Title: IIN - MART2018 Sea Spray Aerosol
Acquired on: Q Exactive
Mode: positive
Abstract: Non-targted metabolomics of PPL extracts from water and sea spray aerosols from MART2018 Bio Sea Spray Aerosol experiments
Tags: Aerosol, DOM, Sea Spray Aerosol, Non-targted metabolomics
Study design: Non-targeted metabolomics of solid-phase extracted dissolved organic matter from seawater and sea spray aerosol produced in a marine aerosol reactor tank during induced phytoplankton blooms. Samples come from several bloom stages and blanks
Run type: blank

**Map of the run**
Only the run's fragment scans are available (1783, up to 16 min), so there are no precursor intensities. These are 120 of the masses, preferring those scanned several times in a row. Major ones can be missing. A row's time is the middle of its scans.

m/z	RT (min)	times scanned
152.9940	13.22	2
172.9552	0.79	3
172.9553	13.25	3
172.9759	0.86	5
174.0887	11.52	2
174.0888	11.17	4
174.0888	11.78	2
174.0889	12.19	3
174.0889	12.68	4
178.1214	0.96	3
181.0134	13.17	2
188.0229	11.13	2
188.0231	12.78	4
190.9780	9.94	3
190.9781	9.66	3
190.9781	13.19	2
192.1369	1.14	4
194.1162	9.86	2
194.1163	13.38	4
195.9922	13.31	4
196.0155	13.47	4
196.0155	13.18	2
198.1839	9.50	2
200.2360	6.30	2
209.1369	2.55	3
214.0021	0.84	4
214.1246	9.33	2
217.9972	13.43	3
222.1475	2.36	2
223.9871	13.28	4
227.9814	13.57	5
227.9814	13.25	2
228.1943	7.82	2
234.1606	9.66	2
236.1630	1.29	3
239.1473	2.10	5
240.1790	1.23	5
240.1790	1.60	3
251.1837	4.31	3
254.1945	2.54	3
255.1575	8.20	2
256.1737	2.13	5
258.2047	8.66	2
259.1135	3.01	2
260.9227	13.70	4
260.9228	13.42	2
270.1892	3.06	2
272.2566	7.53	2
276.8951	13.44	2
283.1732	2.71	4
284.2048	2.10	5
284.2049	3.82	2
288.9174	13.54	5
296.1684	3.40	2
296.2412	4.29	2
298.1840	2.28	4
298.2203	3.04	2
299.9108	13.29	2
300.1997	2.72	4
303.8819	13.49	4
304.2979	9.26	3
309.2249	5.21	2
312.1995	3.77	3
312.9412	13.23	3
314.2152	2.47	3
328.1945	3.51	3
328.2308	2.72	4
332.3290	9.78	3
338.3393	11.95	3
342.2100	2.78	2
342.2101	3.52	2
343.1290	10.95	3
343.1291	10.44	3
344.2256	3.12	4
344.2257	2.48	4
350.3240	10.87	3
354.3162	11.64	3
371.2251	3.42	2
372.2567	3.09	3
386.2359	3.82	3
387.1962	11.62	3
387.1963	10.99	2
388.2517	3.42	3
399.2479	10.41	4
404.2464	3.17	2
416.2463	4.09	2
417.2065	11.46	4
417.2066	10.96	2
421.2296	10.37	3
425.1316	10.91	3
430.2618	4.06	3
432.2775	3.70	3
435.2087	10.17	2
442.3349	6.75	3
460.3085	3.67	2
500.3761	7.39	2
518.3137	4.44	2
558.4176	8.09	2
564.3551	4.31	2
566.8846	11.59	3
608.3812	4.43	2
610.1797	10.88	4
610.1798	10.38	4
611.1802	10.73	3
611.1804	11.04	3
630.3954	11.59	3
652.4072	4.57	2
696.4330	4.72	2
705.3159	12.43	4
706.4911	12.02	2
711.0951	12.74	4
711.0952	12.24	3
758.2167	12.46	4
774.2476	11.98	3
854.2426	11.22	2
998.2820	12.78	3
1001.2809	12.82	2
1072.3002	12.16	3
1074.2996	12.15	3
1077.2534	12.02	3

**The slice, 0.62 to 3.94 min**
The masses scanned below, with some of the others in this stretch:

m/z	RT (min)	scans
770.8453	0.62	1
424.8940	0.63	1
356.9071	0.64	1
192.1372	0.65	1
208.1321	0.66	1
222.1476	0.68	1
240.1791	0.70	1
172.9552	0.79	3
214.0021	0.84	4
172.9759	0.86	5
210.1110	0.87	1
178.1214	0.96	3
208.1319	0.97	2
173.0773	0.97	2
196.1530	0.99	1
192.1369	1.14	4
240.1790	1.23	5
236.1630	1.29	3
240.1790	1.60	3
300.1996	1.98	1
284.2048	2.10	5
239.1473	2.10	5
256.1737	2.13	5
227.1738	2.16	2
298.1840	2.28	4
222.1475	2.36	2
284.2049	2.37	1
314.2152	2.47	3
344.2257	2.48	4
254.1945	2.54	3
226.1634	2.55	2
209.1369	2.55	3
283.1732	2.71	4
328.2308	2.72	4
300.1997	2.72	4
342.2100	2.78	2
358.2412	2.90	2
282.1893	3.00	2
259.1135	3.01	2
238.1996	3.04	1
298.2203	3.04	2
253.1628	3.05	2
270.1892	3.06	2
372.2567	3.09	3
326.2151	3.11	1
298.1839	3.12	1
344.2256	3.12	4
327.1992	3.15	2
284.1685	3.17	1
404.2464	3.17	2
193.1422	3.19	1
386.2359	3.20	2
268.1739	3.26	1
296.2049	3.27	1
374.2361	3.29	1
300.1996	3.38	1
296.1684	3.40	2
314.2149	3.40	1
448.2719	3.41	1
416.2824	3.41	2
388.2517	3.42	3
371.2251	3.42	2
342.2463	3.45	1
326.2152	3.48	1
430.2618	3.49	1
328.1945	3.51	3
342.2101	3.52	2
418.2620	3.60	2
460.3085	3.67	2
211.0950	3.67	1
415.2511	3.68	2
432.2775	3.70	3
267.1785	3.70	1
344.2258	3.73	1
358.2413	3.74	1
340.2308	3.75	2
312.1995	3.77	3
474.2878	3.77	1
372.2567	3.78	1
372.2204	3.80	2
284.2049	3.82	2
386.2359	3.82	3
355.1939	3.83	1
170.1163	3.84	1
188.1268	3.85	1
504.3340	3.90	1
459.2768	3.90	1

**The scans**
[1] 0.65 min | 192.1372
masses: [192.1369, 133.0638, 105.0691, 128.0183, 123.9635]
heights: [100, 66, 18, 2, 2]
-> Composition C12H18NO+; not identified further.
Possible structures for C12H18NO [M]+ (probability):
trimethyl-[2-(4-methylphenyl)-2-oxoethyl]azanium, Cc1ccc(C(=O)C[N+](C)(C)C)cc1 (0.39)
something else (0.61)
Assigned peaks:
105.0691 C8H9+ (loss of C4H9NO)
133.0638 C9H9O+ (loss of C3H9N)
192.1369 C12H18NO+ (precursor)

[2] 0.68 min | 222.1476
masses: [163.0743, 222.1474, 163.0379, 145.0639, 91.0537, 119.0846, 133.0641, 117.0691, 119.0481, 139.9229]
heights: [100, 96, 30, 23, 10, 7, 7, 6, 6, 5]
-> Composition C13H20NO2+; not identified further.
Assigned peaks:
91.0537 C7H7+ (loss of C6H13NO2)
117.0691 C9H9+ (loss of C4H11NO2)
119.0481 C8H7O+ (loss of C5H13NO)
119.0846 C9H11+ (loss of C4H9NO2)
133.0641 C9H9O+ (loss of C4H11NO)
145.0639 C10H9O+
163.0743 C10H11O2+ (loss of C3H9N)
222.1474 C13H20NO2+ (precursor)

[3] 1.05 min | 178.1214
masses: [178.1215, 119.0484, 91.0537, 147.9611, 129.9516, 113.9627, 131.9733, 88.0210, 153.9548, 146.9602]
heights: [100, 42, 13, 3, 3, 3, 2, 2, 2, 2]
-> Composition C11H16NO+; not identified further.
Possible structures for C11H16NO [M]+ (probability):
trimethyl(phenacyl)azanium, C[N+](C)(C)CC(=O)c1ccccc1 (0.51)
something else (0.49)
Assigned peaks:
91.0537 C7H7+ (loss of C4H9NO)
119.0484 C8H7O+ (loss of C3H9N)
178.1215 C11H16NO+ (precursor)

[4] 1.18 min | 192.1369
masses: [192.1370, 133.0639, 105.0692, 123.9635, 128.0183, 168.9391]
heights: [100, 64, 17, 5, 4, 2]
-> Composition C12H18NO+; not identified further.
Possible structures for C12H18NO [M]+ (probability):
trimethyl-[2-(4-methylphenyl)-2-oxoethyl]azanium, Cc1ccc(C(=O)C[N+](C)(C)C)cc1 (0.39)
something else (0.61)
Assigned peaks:
105.0692 C8H9+ (loss of C4H9NO)
133.0639 C9H9O+ (loss of C3H9N)
192.1370 C12H18NO+ (precursor)

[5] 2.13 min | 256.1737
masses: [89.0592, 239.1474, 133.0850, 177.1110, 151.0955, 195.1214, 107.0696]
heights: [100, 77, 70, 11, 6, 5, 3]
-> Level 3: C10H22O6 | [M+NH4]+ | pentaethylene glycol or isomer | OCCOCCOCCOCCOCCO.
Assigned peaks:
89.0592 C4H9O2+
133.0850 C6H13O3+
177.1110 C8H17O4+
239.1474 C10H23O6+ (loss of NH3)

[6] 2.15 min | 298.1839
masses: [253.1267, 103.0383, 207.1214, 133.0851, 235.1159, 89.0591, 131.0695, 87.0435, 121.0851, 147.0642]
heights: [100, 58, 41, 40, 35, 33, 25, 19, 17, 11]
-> C12H28NO7+; most likely C12H24O7 as [M+NH4]+. No structure assigned. Likely class: Carboxylic acids and derivatives.
Possible structures for C12H24O7 [M+NH4]+ (probability):
CCOC(=O)COCCOCCOCCOCCO (0.48)
something else (0.52)
Assigned peaks:
87.0435 C4H7O2+
89.0591 C4H9O2+
103.0383 C4H7O3+
121.0851 C5H13O3+ (loss of C7H15NO4)
131.0695 C6H11O3+
133.0851 C6H13O3+ (loss of C6H15NO4)
147.0642 C6H11O4+
207.1214 C9H19O5+ (loss of C3H9NO2)
235.1159 C10H19O6+
253.1267 C10H21O7+ (loss of C2H7N)

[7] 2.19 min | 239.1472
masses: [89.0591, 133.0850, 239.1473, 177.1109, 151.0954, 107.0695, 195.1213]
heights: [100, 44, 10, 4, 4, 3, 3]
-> Appears at about the same time as scan 5, and the two masses fit one molecule, C10H22O6, as [M+NH4]+ there and [M+H]+ here. The ion is then C10H23O6+.
Assigned peaks:
89.0591 C4H9O2+ (loss of C6H14O4)
133.0850 C6H13O3+ (loss of C4H10O3)
177.1109 C8H17O4+ (loss of C2H6O2)
239.1473 C10H23O6+ (precursor)

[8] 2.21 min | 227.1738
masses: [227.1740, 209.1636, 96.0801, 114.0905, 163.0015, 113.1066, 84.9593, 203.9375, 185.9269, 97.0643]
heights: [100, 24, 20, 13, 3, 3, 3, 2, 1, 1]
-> Composition C12H23N2O2+; not identified further.
Assigned peaks:
96.0801 C6H10N+ (loss of C6H13NO2)
97.0643 C6H9O+ (loss of C6H14N2O)
113.1066 C6H13N2+ (loss of C6H10O2)
114.0905 C6H12NO+ (loss of C6H11NO)
209.1636 C12H21N2O+ (loss of H2O)
227.1740 C12H23N2O2+ (precursor)

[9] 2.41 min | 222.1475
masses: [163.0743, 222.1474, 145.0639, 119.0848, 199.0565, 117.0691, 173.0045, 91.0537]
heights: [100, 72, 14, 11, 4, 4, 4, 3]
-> Composition C13H20NO2+; not identified further.
Assigned peaks:
119.0848 C9H11+ (loss of C4H9NO2)
145.0639 C10H9O+
163.0743 C10H11O2+ (loss of C3H9N)
222.1474 C13H20NO2+ (precursor)

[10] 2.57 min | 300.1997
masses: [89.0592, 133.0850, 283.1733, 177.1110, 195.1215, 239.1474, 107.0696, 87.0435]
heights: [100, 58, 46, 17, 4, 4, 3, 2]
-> [M+NH4]+ of C12H26O7: Hexaethylene glycol, OCCOCCOCCOCCOCCOCCO.
Possible structures for C12H26O7 [M+NH4]+ (probability):
Hexaethylene glycol, OCCOCCOCCOCCOCCOCCO (0.95)
something else (0.05)
Assigned peaks:
89.0592 C4H9O2+
133.0850 C6H13O3+
283.1733 C12H27O7+ (loss of NH3)

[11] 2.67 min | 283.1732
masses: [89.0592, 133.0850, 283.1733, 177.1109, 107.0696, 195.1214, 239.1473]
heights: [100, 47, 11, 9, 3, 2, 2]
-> Elutes with scan 10, and the two masses fit one molecule, C12H26O7, as [M+NH4]+ there and [M+H]+ here. Putatively Hexaethylene glycol (C12H26O7, [M+H]+): OCCOCCOCCOCCOCCOCCO.
Assigned peaks:
89.0592 C4H9O2+ (loss of C8H18O5)
133.0850 C6H13O3+ (loss of C6H14O4)
177.1109 C8H17O4+ (loss of C4H10O3)
195.1214 C8H19O5+ (loss of C4H8O2)
239.1473 C10H23O6+ (loss of C2H4O)
283.1733 C12H27O7+ (precursor)

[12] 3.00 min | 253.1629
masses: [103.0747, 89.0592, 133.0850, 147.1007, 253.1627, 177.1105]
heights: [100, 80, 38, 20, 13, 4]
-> Composition C11H25O6+; not identified further.
Assigned peaks:
89.0592 C4H9O2+ (loss of C7H16O4)
103.0747 C5H11O2+ (loss of C6H14O4)
133.0850 C6H13O3+ (loss of C5H12O3)
147.1007 C7H15O3+ (loss of C4H10O3)
253.1627 C11H25O6+ (precursor)

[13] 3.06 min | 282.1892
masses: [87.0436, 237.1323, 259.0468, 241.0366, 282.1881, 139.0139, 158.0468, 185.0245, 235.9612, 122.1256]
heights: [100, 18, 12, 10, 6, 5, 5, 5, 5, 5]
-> C12H28NO6+; most likely C12H24O6 as [M+NH4]+. No structure assigned.
Possible structures for C12H24O6 [M+NH4]+ (probability):
2-[2-[2-(2-ethoxyethoxy)ethoxy]ethoxy]ethyl acetate, CCOCCOCCOCCOCCOC(C)=O (in silico) (0.23)
something else (0.77)
Assigned peaks:
87.0436 C4H7O2+
237.1323 C10H21O6+ (loss of C2H7N)
282.1881 C12H28NO6+ (precursor)

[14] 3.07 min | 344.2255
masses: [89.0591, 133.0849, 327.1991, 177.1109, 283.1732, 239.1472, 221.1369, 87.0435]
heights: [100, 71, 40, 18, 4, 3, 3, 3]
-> [M+NH4]+ of C14H30O8: heptaethylene glycol, OCCOCCOCCOCCOCCOCCOCCO.
Possible structures for C14H30O8 [M+NH4]+ (probability):
heptaethylene glycol, OCCOCCOCCOCCOCCOCCOCCO (0.96)
something else (0.04)
Assigned peaks:
89.0591 C4H9O2+
133.0849 C6H13O3+
177.1109 C8H17O4+
327.1991 C14H31O8+ (loss of NH3)

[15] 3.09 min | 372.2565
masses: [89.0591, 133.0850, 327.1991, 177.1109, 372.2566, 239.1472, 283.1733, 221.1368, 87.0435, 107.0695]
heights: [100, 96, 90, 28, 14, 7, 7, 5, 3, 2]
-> C16H38NO8+; most likely C16H34O8 as [M+NH4]+. No structure assigned.
Possible structures for C16H34O8 [M+NH4]+ (probability):
CCOCCOCCOCCOCCOCCOCCOCCO (0.20)
something else (0.80)
Assigned peaks:
89.0591 C4H9O2+
133.0850 C6H13O3+
177.1109 C8H17O4+
239.1472 C10H23O6+ (loss of C6H15NO2)
283.1733 C12H27O7+ (loss of C4H11NO)
327.1991 C14H31O8+ (loss of C2H7N)
372.2566 C16H38NO8+ (precursor)

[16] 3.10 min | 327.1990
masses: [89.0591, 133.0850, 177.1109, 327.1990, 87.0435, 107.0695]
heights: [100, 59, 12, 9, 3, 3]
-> Appears at about the same time as scan 14, and the two masses fit one molecule, C14H30O8, as [M+NH4]+ there and [M+H]+ here. That would make the ion C14H31O8+.
Assigned peaks:
89.0591 C4H9O2+
133.0850 C6H13O3+ (loss of C8H18O5)
177.1109 C8H17O4+ (loss of C6H14O4)
327.1990 C14H31O8+ (precursor)

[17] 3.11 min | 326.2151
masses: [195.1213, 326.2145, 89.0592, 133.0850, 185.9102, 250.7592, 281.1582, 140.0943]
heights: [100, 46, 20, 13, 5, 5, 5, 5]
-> Composition C14H32NO7+; not identified further. This ion alone may not settle the call.
Assigned peaks:
89.0592 C4H9O2+
133.0850 C6H13O3+ (loss of C8H19NO4)
195.1213 C8H19O5+ (loss of C6H13NO2)
281.1582 C12H25O7+ (loss of C2H7N)
326.2145 C14H32NO7+ (precursor)

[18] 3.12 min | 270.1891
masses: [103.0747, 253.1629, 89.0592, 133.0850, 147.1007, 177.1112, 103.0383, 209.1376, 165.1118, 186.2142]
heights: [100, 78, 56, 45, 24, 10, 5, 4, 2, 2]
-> [M+NH4]+ of C11H24O6: 2,5,8,11,14-Pentaoxahexadecan-16-ol, COCCOCCOCCOCCOCCO.
Possible structures for C11H24O6 [M+NH4]+ (probability):
2,5,8,11,14-Pentaoxahexadecan-16-ol, COCCOCCOCCOCCOCCO (0.95)
something else (0.05)
Assigned peaks:
89.0592 C4H9O2+
103.0383 C4H7O3+
103.0747 C5H11O2+
133.0850 C6H13O3+
147.1007 C7H15O3+
177.1112 C8H17O4+
253.1629 C11H25O6+ (loss of NH3)

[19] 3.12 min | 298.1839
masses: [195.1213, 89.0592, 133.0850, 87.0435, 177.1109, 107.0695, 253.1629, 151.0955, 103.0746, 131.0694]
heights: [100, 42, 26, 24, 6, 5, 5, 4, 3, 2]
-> C12H28NO7+; most likely C12H24O7 as [M+NH4]+. No structure assigned.
Possible structures for C12H24O7 [M+NH4]+ (probability):
O=CCOCCOCCOCCOCCOCCO (0.40)
COC(=O)CCOCCOCCOCCOCCO (0.04)
CC(C)(OCCOCCOCCOCCO)C(=O)O (in silico) (0.03)
something else (0.53)
Assigned peaks:
87.0435 C4H7O2+
89.0592 C4H9O2+
107.0695 C4H11O3+ (loss of C8H17NO4)
133.0850 C6H13O3+ (loss of C6H15NO4)
177.1109 C8H17O4+ (loss of C4H11NO3)
195.1213 C8H19O5+ (loss of C4H9NO2)
253.1629 C11H25O6+ (loss of CH3NO)

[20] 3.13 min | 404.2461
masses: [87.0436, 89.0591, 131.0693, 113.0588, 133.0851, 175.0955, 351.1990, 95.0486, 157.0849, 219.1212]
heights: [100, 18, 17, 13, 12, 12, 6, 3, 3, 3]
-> Composition C16H38NO10+; not identified further. This ion alone may not settle the call.
Assigned peaks:
87.0436 C4H7O2+
89.0591 C4H9O2+
113.0588 C6H9O2+
131.0693 C6H11O3+
133.0851 C6H13O3+
175.0955 C8H15O4+
351.1990 C16H31O8+ (loss of 2 H2O + NH3)

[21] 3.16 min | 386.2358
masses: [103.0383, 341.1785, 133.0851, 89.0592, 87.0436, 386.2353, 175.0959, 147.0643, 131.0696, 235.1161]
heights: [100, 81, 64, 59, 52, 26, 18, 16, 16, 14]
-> C16H36NO9+; most likely C16H32O9 as [M+NH4]+. No structure assigned.
Possible structures for C16H32O9 [M+NH4]+ (probability):
CCOC(=O)COCCOCCOCCOCCOCCOCCO (0.14)
something else (0.86)
Assigned peaks:
87.0436 C4H7O2+
89.0592 C4H9O2+
103.0383 C4H7O3+
131.0696 C6H11O3+
133.0851 C6H13O3+
147.0643 C6H11O4+
175.0959 C8H15O4+
341.1785 C14H29O9+ (loss of C2H7N)
386.2353 C16H36NO9+ (precursor)

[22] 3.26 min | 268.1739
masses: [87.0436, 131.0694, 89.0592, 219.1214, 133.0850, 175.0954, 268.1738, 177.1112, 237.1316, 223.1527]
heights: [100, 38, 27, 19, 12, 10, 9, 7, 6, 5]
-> C11H26NO6+; most likely C11H22O6 as [M+NH4]+. No structure assigned.
Possible structures for C11H22O6 [M+NH4]+ (probability):
methyl 3-[2-[2-(2-methoxyethoxy)ethoxy]ethoxy]propanoate, COCCOCCOCCOCCC(=O)OC (0.12)
something else (0.88)
Assigned peaks:
87.0436 C4H7O2+
89.0592 C4H9O2+ (loss of C7H17NO4)
131.0694 C6H11O3+
133.0850 C6H13O3+ (loss of C5H13NO3)
175.0954 C8H15O4+
177.1112 C8H17O4+ (loss of C3H9NO2)
219.1214 C10H19O5+
223.1527 C10H23O5+ (loss of CH3NO)
237.1316 C10H21O6+ (loss of CH5N)
268.1738 C11H26NO6+ (precursor)

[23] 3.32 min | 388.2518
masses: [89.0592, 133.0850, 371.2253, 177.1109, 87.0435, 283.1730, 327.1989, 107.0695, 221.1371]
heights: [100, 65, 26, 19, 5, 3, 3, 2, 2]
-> [M+NH4]+ of C16H34O9: Octaethylene glycol, OCCOCCOCCOCCOCCOCCOCCOCCO.
Possible structures for C16H34O9 [M+NH4]+ (probability):
Octaethylene glycol, OCCOCCOCCOCCOCCOCCOCCOCCO (0.91)
something else (0.09)
Assigned peaks:
87.0435 C4H7O2+
89.0592 C4H9O2+
133.0850 C6H13O3+
177.1109 C8H17O4+
371.2253 C16H35O9+ (loss of NH3)

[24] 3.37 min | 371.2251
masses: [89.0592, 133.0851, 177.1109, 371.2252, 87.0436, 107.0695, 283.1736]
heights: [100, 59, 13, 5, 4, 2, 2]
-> Comes out with scan 23, and the two masses fit one molecule, C16H34O9, as [M+NH4]+ there and [M+H]+ here. That would make the ion C16H35O9+.
Assigned peaks:
87.0436 C4H7O2+
89.0592 C4H9O2+
133.0851 C6H13O3+
177.1109 C8H17O4+ (loss of C8H18O5)
371.2252 C16H35O9+ (precursor)

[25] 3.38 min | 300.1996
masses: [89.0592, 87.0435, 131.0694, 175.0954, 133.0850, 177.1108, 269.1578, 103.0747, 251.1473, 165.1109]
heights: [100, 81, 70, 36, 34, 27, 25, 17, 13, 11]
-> C12H30NO7+; most likely C12H26O7 as [M+NH4]+. No structure assigned. Likely class: Organooxygen compounds.
Possible structures for C12H26O7 [M+NH4]+ (probability):
COC(COCCOCCOCCOCCO)OC (0.27)
something else (0.73)
Assigned peaks:
87.0435 C4H7O2+
89.0592 C4H9O2+
103.0747 C5H11O2+
131.0694 C6H11O3+
133.0850 C6H13O3+
165.1109 C7H17O4+ (loss of C5H13NO3)
251.1473 C11H23O6+
269.1578 C11H25O7+ (loss of CH5N)

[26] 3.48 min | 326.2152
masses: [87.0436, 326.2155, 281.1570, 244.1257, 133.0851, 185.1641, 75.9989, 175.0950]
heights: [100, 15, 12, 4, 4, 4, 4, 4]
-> C14H32NO7+; most likely C14H28O7 as [M+NH4]+. No structure assigned.
Possible structures for C14H28O7 [M+NH4]+ (probability):
CCOCCOCCOCCOCCOCCOC(C)=O (0.25)
something else (0.75)
Assigned peaks:
87.0436 C4H7O2+
133.0851 C6H13O3+ (loss of C8H19NO4)
281.1570 C12H25O7+ (loss of C2H7N)
326.2155 C14H32NO7+ (precursor)

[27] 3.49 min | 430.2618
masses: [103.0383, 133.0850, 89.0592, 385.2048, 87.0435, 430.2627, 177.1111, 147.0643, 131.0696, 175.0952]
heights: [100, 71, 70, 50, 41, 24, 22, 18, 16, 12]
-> C18H40NO10+; most likely C18H36O10 as [M+NH4]+. No structure assigned.
Possible structures for C18H36O10 [M+NH4]+ (probability):
CCOC(=O)COCCOCCOCCOCCOCCOCCOCCO (0.35)
COC(=O)CCOCCOCCOCCOCCOCCOCCOCCO (0.13)
something else (0.52)
Assigned peaks:
87.0435 C4H7O2+
89.0592 C4H9O2+
103.0383 C4H7O3+
131.0696 C6H11O3+
133.0850 C6H13O3+
147.0643 C6H11O4+
175.0952 C8H15O4+
177.1111 C8H17O4+
385.2048 C16H33O10+ (loss of C2H7N)
430.2627 C18H40NO10+ (precursor)

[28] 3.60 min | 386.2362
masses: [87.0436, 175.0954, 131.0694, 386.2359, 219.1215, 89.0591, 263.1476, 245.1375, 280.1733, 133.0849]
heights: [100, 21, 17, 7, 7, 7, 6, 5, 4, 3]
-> C16H36NO9+; most likely C16H32O9 as [M+NH4]+. No structure assigned.
Possible structures for C16H32O9 [M+NH4]+ (probability):
CC(=O)OCCOCCOCCOCCOCCOCCOCCO (in silico) (0.07)
COC(=O)CCOCCOCCOCCOCCOCCOCCO (0.03)
something else (0.90)
Assigned peaks:
87.0436 C4H7O2+
89.0591 C4H9O2+
131.0694 C6H11O3+
175.0954 C8H15O4+
386.2359 C16H36NO9+ (precursor)

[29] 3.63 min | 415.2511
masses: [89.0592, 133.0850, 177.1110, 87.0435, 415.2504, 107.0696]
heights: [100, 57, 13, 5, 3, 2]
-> Level 3: C18H38O10 | [M+H]+ | Nonaethylene glycol or isomer | OCCOCCOCCOCCOCCOCCOCCOCCOCCO.
Assigned peaks:
87.0435 C4H7O2+
89.0592 C4H9O2+
107.0696 C4H11O3+
133.0850 C6H13O3+
177.1110 C8H17O4+
415.2504 C18H39O10+ (precursor)

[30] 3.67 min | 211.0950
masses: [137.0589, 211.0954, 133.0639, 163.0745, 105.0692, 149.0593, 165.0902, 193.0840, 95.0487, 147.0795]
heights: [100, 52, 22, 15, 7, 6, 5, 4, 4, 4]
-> C11H15O4+; most likely C11H14O4 as [M+H]+. No structure assigned.
Possible structures for C11H14O4 [M+H]+ (probability):
1-[4-(2,3-dihydroxypropoxy)phenyl]ethanone, CC(=O)c1ccc(OCC(O)CO)cc1 (0.35)
something else (0.65)
Assigned peaks:
105.0692 C8H9+ (loss of C3H6O4)
133.0639 C9H9O+ (loss of C2H6O3)
137.0589 C8H9O2+ (loss of C3H6O2)
149.0593 C9H9O2+ (loss of C2H6O2)
163.0745 C10H11O2+ (loss of CH4O2)
165.0902 C10H13O2+ (loss of CH2O2)
193.0840 C11H13O3+ (loss of H2O)
211.0954 C11H15O4+ (precursor)

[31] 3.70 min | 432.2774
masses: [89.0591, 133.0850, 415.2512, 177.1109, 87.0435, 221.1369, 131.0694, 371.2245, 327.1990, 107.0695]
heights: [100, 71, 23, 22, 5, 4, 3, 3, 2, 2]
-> Elutes with scan 29, and together they fit one molecule, C18H38O10, as [M+H]+ there and [M+NH4]+ here. Likely Nonaethylene glycol, OCCOCCOCCOCCOCCOCCOCCOCCOCCO (C18H38O10, [M+NH4]+).
Possible structures for C18H38O10 [M+NH4]+ (probability):
Nonaethylene glycol, OCCOCCOCCOCCOCCOCCOCCOCCOCCO (0.88)
something else (0.12)
Assigned peaks:
87.0435 C4H7O2+
89.0591 C4H9O2+
133.0850 C6H13O3+
177.1109 C8H17O4+
415.2512 C18H39O10+ (loss of NH3)

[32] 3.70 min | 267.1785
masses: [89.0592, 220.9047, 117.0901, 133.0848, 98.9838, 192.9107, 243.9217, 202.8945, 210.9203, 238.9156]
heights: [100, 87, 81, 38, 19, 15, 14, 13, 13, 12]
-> C12H27O6+; most likely C12H26O6 as [M+H]+. No structure assigned.
Possible structures for C12H26O6 [M+H]+ (probability):
3,6,9,12,15-Pentaoxaheptadecan-1-ol, CCOCCOCCOCCOCCOCCO (0.44)
something else (0.56)
Assigned peaks:
89.0592 C4H9O2+ (loss of C8H18O4)
117.0901 C6H13O2+ (loss of C6H14O4)
133.0848 C6H13O3+ (loss of C6H14O3)

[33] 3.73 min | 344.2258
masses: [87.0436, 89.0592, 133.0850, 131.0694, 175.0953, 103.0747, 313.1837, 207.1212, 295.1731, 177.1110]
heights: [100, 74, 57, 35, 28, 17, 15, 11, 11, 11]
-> C14H34NO8+; most likely C14H30O8 as [M+NH4]+. No structure assigned. Likely class: Organooxygen compounds.
Possible structures for C14H30O8 [M+NH4]+ (probability):
heptaethylene glycol, OCCOCCOCCOCCOCCOCCOCCO (0.18)
COC(COCCOCCOCCOCCOCCO)OC (in silico) (0.10)
something else (0.72)
Assigned peaks:
87.0436 C4H7O2+
89.0592 C4H9O2+
103.0747 C5H11O2+
131.0694 C6H11O3+
133.0850 C6H13O3+
175.0953 C8H15O4+
177.1110 C8H17O4+
295.1731 C13H27O7+
313.1837 C13H29O8+ (loss of CH5N)

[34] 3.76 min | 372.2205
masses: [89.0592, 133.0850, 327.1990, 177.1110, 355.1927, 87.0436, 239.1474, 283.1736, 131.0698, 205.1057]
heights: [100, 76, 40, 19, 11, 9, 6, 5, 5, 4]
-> C15H34NO9+; most likely C15H30O9 as [M+NH4]+. No structure assigned.
Possible structures for C15H30O9 [M+NH4]+ (probability):
O=C(O)CCOCCOCCOCCOCCOCCOCCO (0.43)
COC(=O)COCCOCCOCCOCCOCCOCCO (0.09)
something else (0.48)
Assigned peaks:
87.0436 C4H7O2+
89.0592 C4H9O2+
131.0698 C6H11O3+
133.0850 C6H13O3+
177.1110 C8H17O4+ (loss of C7H17NO5)
239.1474 C10H23O6+ (loss of C5H11NO3)
283.1736 C12H27O7+ (loss of C3H7NO2)
327.1990 C14H31O8+ (loss of CH3NO)
355.1927 C15H31O9+ (loss of NH3)

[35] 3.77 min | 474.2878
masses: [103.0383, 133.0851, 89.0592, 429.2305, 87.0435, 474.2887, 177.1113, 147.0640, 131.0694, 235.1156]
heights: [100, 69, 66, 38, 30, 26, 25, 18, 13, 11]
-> C20H44NO11+; most likely C20H40O11 as [M+NH4]+. No structure assigned.
Possible structures for C20H40O11 [M+NH4]+ (probability):
CCOC(=O)COCCOCCOCCOCCOCCOCCOCCOCCO (in silico) (0.19)
something else (0.81)
Assigned peaks:
87.0435 C4H7O2+
89.0592 C4H9O2+
103.0383 C4H7O3+
131.0694 C6H11O3+
133.0851 C6H13O3+
147.0640 C6H11O4+
177.1113 C8H17O4+
235.1156 C10H19O6+
429.2305 C18H37O11+ (loss of C2H7N)
474.2887 C20H44NO11+ (precursor)

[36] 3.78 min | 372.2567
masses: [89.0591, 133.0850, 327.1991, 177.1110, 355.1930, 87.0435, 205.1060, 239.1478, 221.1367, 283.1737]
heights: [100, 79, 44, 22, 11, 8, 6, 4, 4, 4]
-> C16H38NO8+; most likely C16H34O8 as [M+NH4]+. No structure assigned. Likely class: Organooxygen compounds.
Possible structures for C16H34O8 [M+NH4]+ (probability):
CCOCCOCCOCCOCCOCCOCCOCCO (0.20)
something else (0.80)
Assigned peaks:
87.0435 C4H7O2+
89.0591 C4H9O2+
133.0850 C6H13O3+
177.1110 C8H17O4+
239.1478 C10H23O6+ (loss of C6H15NO2)
327.1991 C14H31O8+ (loss of C2H7N)

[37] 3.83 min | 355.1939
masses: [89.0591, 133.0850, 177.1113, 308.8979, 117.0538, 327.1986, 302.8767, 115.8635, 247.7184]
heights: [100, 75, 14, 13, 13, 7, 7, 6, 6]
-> Appears at about the same time as scan 34, and the two masses fit one molecule, C15H30O9, as [M+NH4]+ there and [M+H]+ here. The ion is then C15H31O9+.
Assigned peaks:
89.0591 C4H9O2+
117.0538 C5H9O3+
133.0850 C6H13O3+
177.1113 C8H17O4+ (loss of C7H14O5)
327.1986 C14H31O8+ (loss of CO)

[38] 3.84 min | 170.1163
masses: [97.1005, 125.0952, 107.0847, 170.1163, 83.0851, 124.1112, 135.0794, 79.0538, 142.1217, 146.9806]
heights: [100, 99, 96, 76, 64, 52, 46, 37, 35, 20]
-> Composition C9H16NO2+; not identified further.
Assigned peaks:
79.0538 C6H7+ (loss of C3H9NO2)
83.0851 C6H11+ (loss of C3H5NO2)
97.1005 C7H13+ (loss of C2H3NO2)
107.0847 C8H11+ (loss of CH5NO2)
124.1112 C8H14N+ (loss of CH2O2)
125.0952 C8H13O+ (loss of CH3NO)
135.0794 C9H11O+ (loss of H2O + NH3)
142.1217 C8H16NO+ (loss of CO)
170.1163 C9H16NO2+ (precursor)

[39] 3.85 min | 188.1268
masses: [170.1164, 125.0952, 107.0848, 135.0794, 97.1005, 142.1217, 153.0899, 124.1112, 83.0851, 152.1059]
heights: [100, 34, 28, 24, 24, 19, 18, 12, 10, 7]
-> Tentatively 9-amino-9-oxononanoic acid, NC(=O)CCCCCCCC(=O)O (C9H17NO3, [M+H]+).
Possible structures for C9H17NO3 [M+H]+ (probability):
9-amino-9-oxononanoic acid, NC(=O)CCCCCCCC(=O)O (0.53)
8-amino-7-oxononanoic acid, CC(N)C(=O)CCCCCC(=O)O (0.07)
8-amino-2-methyl-8-oxooctanoic acid, CC(CCCCCC(N)=O)C(=O)O (0.05)
something else (0.35)
Assigned peaks:
83.0851 C6H11+ (loss of C3H7NO3)
97.1005 C7H13+ (loss of C2H5NO3)
107.0848 C8H11+
124.1112 C8H14N+ (loss of CH2O2 + H2O)
125.0952 C8H13O+ (loss of CH5NO2)
135.0794 C9H11O+ (loss of 2 H2O + NH3)
142.1217 C8H16NO+ (loss of CH2O2)
152.1059 C9H14NO+ (loss of 2 H2O)
153.0899 C9H13O2+ (loss of H2O + NH3)
170.1164 C9H16NO2+ (loss of H2O)

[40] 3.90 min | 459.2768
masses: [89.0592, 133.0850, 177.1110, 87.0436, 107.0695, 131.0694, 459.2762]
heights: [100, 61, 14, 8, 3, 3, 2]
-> Composition C20H43O11+; not identified further.
Assigned peaks:
87.0436 C4H7O2+
89.0592 C4H9O2+
133.0850 C6H13O3+
177.1110 C8H17O4+
459.2762 C20H43O11+ (precursor)

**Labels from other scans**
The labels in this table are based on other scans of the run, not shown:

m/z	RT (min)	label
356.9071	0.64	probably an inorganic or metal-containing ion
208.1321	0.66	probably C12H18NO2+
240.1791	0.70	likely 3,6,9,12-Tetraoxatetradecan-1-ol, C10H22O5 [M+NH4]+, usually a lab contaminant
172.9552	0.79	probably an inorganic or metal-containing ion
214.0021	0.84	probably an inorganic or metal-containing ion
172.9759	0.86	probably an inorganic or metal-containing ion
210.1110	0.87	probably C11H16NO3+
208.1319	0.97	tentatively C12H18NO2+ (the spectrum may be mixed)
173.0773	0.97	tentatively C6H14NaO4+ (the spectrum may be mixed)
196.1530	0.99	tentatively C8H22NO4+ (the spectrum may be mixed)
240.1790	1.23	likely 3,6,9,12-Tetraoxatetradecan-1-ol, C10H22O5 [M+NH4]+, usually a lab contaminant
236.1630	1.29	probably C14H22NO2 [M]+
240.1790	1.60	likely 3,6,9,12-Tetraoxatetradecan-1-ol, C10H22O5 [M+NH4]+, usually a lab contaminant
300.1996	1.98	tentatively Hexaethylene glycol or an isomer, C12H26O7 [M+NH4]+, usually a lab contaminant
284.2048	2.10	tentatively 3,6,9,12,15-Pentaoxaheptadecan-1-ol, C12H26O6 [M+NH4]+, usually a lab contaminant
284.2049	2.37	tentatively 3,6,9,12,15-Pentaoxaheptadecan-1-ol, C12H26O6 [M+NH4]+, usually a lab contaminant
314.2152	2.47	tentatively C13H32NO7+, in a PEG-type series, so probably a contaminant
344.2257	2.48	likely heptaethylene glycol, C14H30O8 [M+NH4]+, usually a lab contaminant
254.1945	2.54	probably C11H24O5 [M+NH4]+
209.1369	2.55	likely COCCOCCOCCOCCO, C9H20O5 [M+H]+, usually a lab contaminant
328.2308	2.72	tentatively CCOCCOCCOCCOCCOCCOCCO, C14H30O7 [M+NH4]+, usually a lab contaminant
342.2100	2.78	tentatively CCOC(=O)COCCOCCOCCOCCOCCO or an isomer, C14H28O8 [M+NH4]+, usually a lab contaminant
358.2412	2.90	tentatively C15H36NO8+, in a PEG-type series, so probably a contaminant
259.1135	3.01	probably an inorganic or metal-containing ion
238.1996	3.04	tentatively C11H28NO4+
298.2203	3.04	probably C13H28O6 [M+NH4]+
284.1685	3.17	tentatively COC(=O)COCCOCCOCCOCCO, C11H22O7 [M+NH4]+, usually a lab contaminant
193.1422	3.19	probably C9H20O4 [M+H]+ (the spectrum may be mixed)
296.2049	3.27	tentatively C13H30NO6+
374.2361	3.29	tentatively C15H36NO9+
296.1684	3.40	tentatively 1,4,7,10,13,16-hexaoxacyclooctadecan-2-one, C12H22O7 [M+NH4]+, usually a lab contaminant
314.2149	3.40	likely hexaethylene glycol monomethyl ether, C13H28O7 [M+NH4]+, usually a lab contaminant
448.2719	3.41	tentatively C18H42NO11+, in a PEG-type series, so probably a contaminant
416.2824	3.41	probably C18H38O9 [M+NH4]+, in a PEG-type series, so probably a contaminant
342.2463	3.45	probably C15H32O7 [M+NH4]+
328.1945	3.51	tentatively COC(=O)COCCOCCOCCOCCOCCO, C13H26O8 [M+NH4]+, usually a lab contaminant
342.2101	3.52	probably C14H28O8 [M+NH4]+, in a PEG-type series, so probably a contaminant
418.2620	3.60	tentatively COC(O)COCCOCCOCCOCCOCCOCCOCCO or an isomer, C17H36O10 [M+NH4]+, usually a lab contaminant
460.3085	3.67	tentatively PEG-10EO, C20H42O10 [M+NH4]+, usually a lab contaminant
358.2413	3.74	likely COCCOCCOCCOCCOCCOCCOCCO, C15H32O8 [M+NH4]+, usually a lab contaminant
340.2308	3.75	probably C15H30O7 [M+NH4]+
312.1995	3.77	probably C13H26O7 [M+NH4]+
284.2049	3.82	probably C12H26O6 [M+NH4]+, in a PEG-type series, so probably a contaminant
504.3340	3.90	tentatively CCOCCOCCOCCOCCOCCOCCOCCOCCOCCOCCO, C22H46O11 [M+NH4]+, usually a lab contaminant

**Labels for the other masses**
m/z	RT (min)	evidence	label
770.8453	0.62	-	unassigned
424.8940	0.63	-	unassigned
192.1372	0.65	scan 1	C12H18NO+
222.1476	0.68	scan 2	C13H20NO2+
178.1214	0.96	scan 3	C11H16NO+
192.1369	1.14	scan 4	C12H18NO+
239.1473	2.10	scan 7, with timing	probably [M+H]+ of the molecule that gives 256.1737 (tentatively pentaethylene glycol or an isomer), usually a lab contaminant
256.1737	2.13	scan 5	tentatively pentaethylene glycol or an isomer, C10H22O6 [M+NH4]+, usually a lab contaminant
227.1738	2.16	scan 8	C12H23N2O2+
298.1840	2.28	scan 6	probably C12H24O7 [M+NH4]+, in a PEG-type series, so probably a contaminant
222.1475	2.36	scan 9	C13H20NO2+
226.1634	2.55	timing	probably [M+NH4]+ of the molecule that gives 209.1369 (likely COCCOCCOCCOCCO), usually a lab contaminant
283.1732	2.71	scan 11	putatively Hexaethylene glycol, C12H26O7 [M+H]+, usually a lab contaminant
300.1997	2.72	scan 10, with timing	probably [M+NH4]+ of the molecule that gives 283.1732 (putatively Hexaethylene glycol), usually a lab contaminant
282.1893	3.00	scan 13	probably C12H24O6 [M+NH4]+
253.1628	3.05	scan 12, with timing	probably [M+H]+ of the molecule that gives 270.1892 (2,5,8,11,14-Pentaoxahexadecan-16-ol), usually a lab contaminant
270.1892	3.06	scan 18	2,5,8,11,14-Pentaoxahexadecan-16-ol, C11H24O6 [M+NH4]+, usually a lab contaminant
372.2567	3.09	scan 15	probably C16H34O8 [M+NH4]+, in a PEG-type series, so probably a contaminant
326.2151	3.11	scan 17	probably C14H32NO7+
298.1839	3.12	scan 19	probably C12H24O7 [M+NH4]+, in a PEG-type series, so probably a contaminant
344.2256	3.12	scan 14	heptaethylene glycol, C14H30O8 [M+NH4]+, usually a lab contaminant
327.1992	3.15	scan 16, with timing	probably [M+H]+ of the molecule that gives 344.2256 (heptaethylene glycol), usually a lab contaminant
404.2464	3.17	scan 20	probably C16H38NO10+, in a PEG-type series, so probably a contaminant
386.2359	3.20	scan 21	probably C16H32O9 [M+NH4]+, in a PEG-type series, so probably a contaminant
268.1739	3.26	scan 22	probably C11H22O6 [M+NH4]+
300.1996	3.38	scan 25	probably C12H26O7 [M+NH4]+, in a PEG-type series, so probably a contaminant
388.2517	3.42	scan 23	Octaethylene glycol, C16H34O9 [M+NH4]+, usually a lab contaminant
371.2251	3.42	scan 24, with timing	probably [M+H]+ of the molecule that gives 388.2517 (Octaethylene glycol), usually a lab contaminant
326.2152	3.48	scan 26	probably C14H28O7 [M+NH4]+
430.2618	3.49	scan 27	probably C18H36O10 [M+NH4]+, in a PEG-type series, so probably a contaminant
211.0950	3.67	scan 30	probably C11H14O4 [M+H]+
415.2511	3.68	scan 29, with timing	probably [M+H]+ of the molecule that gives 432.2775 (likely Nonaethylene glycol), usually a lab contaminant
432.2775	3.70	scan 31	likely Nonaethylene glycol, C18H38O10 [M+NH4]+, usually a lab contaminant
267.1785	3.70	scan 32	probably C12H26O6 [M+H]+
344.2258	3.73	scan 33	probably C14H30O8 [M+NH4]+, in a PEG-type series, so probably a contaminant
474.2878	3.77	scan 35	probably C20H40O11 [M+NH4]+, in a PEG-type series, so probably a contaminant
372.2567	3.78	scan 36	probably C16H34O8 [M+NH4]+, in a PEG-type series, so probably a contaminant
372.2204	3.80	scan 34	probably C15H30O9 [M+NH4]+, in a PEG-type series, so probably a contaminant
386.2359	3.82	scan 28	probably C16H32O9 [M+NH4]+, in a PEG-type series, so probably a contaminant
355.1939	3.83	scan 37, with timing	probably [M+H]+ of the molecule that gives 372.2204 (C15H30O9), in a PEG-type series, so probably a contaminant
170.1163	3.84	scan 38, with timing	probably [M+H-H2O]+ of the molecule that gives 188.1268 (tentatively 9-amino-9-oxononanoic acid)
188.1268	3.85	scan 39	tentatively 9-amino-9-oxononanoic acid, C9H17NO3 [M+H]+
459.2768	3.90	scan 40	C20H43O11+, in a PEG-type series, so probably a contaminant

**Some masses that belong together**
- At 2.13 min, 2 masses probably come from one molecule, tentatively pentaethylene glycol or an isomer (C10H22O6), usually a lab contaminant: 256.1737 [M+NH4]+ and 239.1473 [M+H]+.
- At 2.55 min, 2 masses probably come from one molecule, likely COCCOCCOCCOCCO (C9H20O5), usually a lab contaminant: 209.1369 [M+H]+ and 226.1634 [M+NH4]+.
- At 2.71 min, 2 masses probably come from one molecule, putatively Hexaethylene glycol (C12H26O7), usually a lab contaminant: 283.1732 [M+H]+ and 300.1997 [M+NH4]+.
- At 3.06 min, 2 masses probably come from one molecule, 2,5,8,11,14-Pentaoxahexadecan-16-ol (C11H24O6), usually a lab contaminant: 270.1892 [M+NH4]+ and 253.1628 [M+H]+.
- At 3.12 min, 2 masses probably come from one molecule, heptaethylene glycol (C14H30O8), usually a lab contaminant: 344.2256 [M+NH4]+ and 327.1992 [M+H]+.
- At 3.42 min, 2 masses probably come from one molecule, Octaethylene glycol (C16H34O9), usually a lab contaminant: 388.2517 [M+NH4]+ and 371.2251 [M+H]+.
- At 3.70 min, 2 masses probably come from one molecule, likely Nonaethylene glycol (C18H38O10), usually a lab contaminant: 432.2775 [M+NH4]+ and 415.2511 [M+H]+.
- At 3.80 min, 2 masses probably come from one molecule, C15H30O9, in a PEG-type series, so probably a contaminant: 372.2204 [M+NH4]+ and 355.1939 [M+H]+.
- At 3.85 min, 2 masses probably come from one molecule, tentatively 9-amino-9-oxononanoic acid (C9H17NO3): 188.1268 [M+H]+ and 170.1163 [M+H-H2O]+.